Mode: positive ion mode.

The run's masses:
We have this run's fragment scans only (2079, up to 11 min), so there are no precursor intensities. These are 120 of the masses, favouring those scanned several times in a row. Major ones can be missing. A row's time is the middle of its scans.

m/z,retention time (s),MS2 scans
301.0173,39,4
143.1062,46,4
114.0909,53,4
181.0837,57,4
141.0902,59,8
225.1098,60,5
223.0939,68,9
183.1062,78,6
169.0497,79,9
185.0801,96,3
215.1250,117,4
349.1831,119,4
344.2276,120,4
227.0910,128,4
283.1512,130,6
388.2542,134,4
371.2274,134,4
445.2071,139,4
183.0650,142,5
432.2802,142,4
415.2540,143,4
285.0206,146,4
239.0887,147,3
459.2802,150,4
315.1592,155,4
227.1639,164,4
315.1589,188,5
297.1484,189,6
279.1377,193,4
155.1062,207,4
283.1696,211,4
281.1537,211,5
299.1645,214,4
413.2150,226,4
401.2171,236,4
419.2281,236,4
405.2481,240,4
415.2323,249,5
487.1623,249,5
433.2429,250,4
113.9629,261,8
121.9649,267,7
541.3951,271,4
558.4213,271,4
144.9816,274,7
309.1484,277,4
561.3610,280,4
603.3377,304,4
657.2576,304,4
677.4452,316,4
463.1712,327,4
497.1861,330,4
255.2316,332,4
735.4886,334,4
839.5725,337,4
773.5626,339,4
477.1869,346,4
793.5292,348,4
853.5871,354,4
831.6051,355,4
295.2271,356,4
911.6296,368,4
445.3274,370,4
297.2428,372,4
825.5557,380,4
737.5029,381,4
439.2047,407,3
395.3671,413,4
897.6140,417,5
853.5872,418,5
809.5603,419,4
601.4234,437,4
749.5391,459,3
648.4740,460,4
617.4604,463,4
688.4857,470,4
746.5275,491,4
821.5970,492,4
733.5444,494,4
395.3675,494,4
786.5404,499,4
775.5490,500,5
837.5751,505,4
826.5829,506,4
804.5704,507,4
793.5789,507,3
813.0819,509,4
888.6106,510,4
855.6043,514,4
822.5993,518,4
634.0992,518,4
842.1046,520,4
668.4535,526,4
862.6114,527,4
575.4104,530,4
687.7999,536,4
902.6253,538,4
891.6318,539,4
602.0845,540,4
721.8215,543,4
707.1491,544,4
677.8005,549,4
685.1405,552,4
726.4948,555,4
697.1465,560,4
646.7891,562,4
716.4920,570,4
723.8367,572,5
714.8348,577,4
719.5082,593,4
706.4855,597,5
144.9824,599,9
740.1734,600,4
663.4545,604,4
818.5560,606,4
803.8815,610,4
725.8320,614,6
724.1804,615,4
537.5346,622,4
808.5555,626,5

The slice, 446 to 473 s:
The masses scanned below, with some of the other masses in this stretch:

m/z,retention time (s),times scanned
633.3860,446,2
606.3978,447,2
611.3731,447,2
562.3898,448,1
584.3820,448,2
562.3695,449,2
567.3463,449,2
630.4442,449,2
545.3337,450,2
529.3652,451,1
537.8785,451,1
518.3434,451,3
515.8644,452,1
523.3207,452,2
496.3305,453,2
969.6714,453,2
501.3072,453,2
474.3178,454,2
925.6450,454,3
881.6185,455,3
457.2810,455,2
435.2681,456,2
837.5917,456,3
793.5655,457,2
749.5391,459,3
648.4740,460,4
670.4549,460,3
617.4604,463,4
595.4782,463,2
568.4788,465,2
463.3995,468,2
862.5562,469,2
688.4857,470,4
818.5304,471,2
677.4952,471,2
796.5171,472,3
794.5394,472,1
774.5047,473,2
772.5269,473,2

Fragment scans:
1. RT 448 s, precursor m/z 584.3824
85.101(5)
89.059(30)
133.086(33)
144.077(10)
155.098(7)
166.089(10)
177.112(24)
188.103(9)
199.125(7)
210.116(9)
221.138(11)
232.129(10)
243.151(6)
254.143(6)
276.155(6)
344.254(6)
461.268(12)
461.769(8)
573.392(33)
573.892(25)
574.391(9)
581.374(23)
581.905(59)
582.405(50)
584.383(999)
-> Small ions: 144.077 C5H10N3O2+, 133.086 C6H13O3+, 89.059 C4H9O2+, 85.101 C6H13+. No confident formula. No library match.

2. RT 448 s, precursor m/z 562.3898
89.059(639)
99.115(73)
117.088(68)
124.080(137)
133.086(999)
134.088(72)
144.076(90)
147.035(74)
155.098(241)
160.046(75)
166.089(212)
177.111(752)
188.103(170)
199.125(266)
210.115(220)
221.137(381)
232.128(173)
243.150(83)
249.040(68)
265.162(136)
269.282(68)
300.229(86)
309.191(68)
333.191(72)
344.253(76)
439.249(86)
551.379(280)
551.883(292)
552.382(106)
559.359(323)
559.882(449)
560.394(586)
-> Small ions: 144.076 C5H10N3O2+, 133.086 C6H13O3+, 89.059 C4H9O2+. No confident formula. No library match.

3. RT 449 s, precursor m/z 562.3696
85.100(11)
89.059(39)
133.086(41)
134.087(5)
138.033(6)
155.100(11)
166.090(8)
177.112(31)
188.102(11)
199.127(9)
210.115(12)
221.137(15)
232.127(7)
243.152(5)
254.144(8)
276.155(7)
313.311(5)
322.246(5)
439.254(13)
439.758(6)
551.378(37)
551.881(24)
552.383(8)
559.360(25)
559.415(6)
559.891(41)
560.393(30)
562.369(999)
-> Small ions: 133.086 C6H13O3+, 89.059 C4H9O2+. No confident formula. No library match.

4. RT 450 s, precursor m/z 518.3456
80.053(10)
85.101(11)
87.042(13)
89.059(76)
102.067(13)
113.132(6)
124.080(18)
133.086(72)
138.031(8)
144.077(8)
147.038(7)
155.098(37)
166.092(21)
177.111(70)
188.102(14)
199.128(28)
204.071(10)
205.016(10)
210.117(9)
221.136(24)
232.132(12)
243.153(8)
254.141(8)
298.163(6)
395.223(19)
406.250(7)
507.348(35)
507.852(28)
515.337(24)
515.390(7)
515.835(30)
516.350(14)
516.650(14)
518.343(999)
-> Small ions: 133.086 C6H13O3+, 113.132 C8H17+, 89.059 C4H9O2+, 85.101 C6H13+. No confident formula. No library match.

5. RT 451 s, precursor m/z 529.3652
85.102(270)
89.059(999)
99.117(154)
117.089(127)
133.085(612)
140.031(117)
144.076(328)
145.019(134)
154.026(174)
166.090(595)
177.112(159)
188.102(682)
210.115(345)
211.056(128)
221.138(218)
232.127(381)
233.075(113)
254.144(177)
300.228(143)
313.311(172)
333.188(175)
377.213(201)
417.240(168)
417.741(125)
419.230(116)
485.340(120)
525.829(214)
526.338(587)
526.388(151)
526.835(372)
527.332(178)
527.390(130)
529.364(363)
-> Small ions: 144.076 C5H10N3O2+, 99.117 C7H15+, 85.102 C6H13+. No confident formula. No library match.

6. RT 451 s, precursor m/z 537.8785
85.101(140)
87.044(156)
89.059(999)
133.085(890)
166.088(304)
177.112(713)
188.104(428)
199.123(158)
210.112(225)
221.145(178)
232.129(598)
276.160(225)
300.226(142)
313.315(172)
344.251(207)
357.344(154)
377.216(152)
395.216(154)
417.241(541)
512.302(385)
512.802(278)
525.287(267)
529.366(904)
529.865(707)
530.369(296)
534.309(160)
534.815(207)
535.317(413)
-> Small ions: 89.059 C4H9O2+, 87.044 C4H7O2+, 85.101 C6H13+. No confident formula. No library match.

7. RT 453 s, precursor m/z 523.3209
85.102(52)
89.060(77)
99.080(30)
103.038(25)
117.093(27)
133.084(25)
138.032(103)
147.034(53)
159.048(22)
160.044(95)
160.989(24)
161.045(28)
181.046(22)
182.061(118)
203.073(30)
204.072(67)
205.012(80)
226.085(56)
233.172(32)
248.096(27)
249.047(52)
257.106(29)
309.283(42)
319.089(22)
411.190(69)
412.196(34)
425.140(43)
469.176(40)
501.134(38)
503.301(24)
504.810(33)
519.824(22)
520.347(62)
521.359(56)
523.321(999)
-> Small ions: 89.060 C4H9O2+, 85.102 C6H13+. No confident formula. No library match.

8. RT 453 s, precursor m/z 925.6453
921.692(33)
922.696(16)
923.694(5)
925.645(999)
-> Ion formula probably C46H94NaO16+. This ion alone may not settle the call.

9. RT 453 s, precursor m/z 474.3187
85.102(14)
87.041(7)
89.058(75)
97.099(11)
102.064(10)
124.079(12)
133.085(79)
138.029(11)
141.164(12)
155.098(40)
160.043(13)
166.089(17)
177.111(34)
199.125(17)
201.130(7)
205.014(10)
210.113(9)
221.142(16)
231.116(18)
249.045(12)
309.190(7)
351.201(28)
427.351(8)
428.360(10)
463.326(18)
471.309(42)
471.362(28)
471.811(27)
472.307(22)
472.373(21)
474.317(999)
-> Small ions: 141.164 C10H21+, 138.029 C5H4N3O2+. No confident formula. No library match.

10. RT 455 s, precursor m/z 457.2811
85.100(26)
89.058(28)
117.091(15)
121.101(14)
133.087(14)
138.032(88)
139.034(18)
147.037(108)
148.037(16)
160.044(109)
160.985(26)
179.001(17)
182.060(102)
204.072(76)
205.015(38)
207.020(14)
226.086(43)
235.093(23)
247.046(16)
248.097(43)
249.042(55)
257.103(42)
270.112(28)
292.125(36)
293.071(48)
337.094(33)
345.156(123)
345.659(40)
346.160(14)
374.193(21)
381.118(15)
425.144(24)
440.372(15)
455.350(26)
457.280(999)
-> Small ions: 121.101 C9H13+, 117.091 C6H13O2+, 85.100 C6H13+. No confident formula. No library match.

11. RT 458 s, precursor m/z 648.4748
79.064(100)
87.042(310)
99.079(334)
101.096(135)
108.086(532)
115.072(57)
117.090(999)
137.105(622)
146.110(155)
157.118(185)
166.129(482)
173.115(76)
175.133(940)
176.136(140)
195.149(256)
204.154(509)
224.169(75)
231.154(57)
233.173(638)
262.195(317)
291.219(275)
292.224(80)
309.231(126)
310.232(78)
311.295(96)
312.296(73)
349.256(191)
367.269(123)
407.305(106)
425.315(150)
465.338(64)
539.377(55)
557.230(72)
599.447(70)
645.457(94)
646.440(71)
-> Small ions: 101.096 C6H13O+. No confident formula. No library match.

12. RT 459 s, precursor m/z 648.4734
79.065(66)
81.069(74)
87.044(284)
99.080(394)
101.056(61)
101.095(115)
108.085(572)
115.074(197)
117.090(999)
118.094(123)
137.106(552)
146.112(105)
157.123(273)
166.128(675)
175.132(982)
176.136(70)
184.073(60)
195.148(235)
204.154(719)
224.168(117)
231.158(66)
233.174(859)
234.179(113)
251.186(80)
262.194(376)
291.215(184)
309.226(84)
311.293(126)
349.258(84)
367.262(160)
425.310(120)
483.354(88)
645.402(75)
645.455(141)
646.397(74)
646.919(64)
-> Small ions: 157.123 C9H17O2+, 99.080 C6H11O+, 87.044 C4H7O2+. No confident formula. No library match.

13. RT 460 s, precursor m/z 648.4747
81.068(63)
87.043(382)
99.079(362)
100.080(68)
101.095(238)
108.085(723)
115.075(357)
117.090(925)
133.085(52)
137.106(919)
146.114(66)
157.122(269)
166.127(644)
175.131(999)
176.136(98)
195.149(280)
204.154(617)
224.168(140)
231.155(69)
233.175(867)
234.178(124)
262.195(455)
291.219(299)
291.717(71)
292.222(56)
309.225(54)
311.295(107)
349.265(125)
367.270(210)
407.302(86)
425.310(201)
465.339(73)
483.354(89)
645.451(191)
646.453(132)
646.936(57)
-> Small ions: 157.122 C9H17O2+, 115.075 C6H11O2+, 87.043 C4H7O2+. No confident formula. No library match.

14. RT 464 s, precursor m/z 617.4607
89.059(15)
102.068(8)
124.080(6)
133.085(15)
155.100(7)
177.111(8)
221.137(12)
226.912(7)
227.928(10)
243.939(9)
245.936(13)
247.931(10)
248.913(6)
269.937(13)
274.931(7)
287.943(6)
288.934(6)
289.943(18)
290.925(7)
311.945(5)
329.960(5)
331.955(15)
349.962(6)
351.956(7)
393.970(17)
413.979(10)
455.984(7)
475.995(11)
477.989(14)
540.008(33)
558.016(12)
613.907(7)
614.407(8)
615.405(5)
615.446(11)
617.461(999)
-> Ion formula C32H66NaO9+; adduct and structure open. This ion alone may not settle the call.

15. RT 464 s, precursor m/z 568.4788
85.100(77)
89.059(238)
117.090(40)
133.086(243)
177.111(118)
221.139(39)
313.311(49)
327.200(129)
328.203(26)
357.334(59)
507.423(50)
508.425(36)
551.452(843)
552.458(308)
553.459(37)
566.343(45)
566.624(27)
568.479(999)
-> Ion formula probably C30H66NO8+. This ion alone may not settle the call.
Peaks:
  m/z 327.200 C14H31O8+
  m/z 507.423 C28H59O7+ loss of C2H7NO
  m/z 551.452 C30H63O8+ loss of NH3
  m/z 568.479 precursor

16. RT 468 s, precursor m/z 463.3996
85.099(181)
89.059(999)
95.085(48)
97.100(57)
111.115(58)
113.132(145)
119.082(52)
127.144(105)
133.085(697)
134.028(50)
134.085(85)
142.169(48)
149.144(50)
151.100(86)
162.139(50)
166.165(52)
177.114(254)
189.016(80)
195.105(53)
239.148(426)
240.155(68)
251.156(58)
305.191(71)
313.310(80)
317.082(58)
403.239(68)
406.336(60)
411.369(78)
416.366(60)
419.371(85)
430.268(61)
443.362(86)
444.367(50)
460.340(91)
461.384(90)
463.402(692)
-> Ranked ion formulas (unconfirmed): C26H55O6+, score 0.71. Top candidate: [M+H]+ of C26H54O6. Under C26H55O6+: assigned ions: 419.371 C24H51O5+, 313.310 C20H41O2+, 239.148 C10H23O6+, 113.132 C8H17+, 95.085 C7H11+. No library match.

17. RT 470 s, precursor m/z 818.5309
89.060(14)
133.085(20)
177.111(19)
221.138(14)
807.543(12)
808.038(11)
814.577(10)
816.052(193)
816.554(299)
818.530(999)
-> Ion formula probably C46H77NO9P+. A better scan would help confirm this.

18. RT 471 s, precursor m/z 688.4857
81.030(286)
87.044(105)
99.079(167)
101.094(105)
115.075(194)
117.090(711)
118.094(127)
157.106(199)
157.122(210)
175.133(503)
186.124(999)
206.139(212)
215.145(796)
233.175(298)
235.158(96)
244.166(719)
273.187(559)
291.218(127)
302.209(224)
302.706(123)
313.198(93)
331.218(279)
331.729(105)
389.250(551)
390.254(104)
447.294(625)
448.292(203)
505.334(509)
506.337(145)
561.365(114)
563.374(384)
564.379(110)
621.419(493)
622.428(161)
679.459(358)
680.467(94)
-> Small ions: 115.075 C6H11O2+, 87.044 C4H7O2+. No confident formula. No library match.

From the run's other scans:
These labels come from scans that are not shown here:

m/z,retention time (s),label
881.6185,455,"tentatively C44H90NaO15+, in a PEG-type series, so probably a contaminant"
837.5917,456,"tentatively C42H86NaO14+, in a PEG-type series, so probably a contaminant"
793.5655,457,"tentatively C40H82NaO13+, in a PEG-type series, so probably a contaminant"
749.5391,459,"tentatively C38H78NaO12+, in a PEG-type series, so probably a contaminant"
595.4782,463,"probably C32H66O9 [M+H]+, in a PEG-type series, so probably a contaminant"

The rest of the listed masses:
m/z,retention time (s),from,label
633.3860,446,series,"likely an ethoxylated polymer, one of a series with steps of C2H4O"
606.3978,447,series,"likely an ethoxylated polymer, one of a series with steps of C2H4O"
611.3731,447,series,"likely an ethoxylated polymer, one of a series with steps of C2H4O"
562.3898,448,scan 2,unknown
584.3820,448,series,"likely an ethoxylated polymer, one of a series with steps of C2H4O"
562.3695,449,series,"likely an ethoxylated polymer, one of a series with steps of C2H4O"
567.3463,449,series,"likely an ethoxylated polymer, one of a series with steps of C2H4O"
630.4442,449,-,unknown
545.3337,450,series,"likely an ethoxylated polymer, one of a series with steps of C2H4O"
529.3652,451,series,"likely an ethoxylated polymer, one of a series with steps of C2H4O"
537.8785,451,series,"likely an ethoxylated polymer, one of a series with steps of C2H4O"
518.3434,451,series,"likely an ethoxylated polymer, one of a series with steps of C2H4O"
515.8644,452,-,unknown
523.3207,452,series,"likely an ethoxylated polymer, one of a series with steps of C2H4O"
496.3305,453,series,"likely an ethoxylated polymer, one of a series with steps of C2H4O"
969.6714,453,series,"likely an ethoxylated polymer, one of a series with steps of C2H4O"
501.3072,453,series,"likely an ethoxylated polymer, one of a series with steps of C2H4O"
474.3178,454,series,"likely an ethoxylated polymer, one of a series with steps of C2H4O"
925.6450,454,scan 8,"tentatively C46H94NaO16+, in a PEG-type series, so probably a contaminant"
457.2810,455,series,"likely an ethoxylated polymer, one of a series with steps of C2H4O"
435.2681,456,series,"likely an ethoxylated polymer, one of a series with steps of C2H4O"
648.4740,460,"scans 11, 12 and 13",unknown
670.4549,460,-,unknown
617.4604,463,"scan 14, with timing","probably [M+Na]+ of the molecule that gives 595.4782 (C32H66O9), in a PEG-type series, so probably a contaminant"
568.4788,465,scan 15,tentatively C30H66NO8+
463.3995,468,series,"likely an ethoxylated polymer, one of a series with steps of C2H4O"
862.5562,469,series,"likely an ethoxylated polymer, one of a series with steps of C2H4O"
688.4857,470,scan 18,unknown
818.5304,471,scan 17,"tentatively C46H77NO9P+, in a PEG-type series, so probably a contaminant"
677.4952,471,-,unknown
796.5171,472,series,"likely an ethoxylated polymer, one of a series with steps of C2H4O"
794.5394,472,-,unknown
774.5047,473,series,"likely an ethoxylated polymer, one of a series with steps of C2H4O"
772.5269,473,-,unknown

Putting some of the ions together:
- At 463 s, 2 masses probably come from one molecule, C32H66O9, in a PEG-type series, so probably a contaminant: 595.4782 [M+H]+ and 617.4604 [M+Na]+.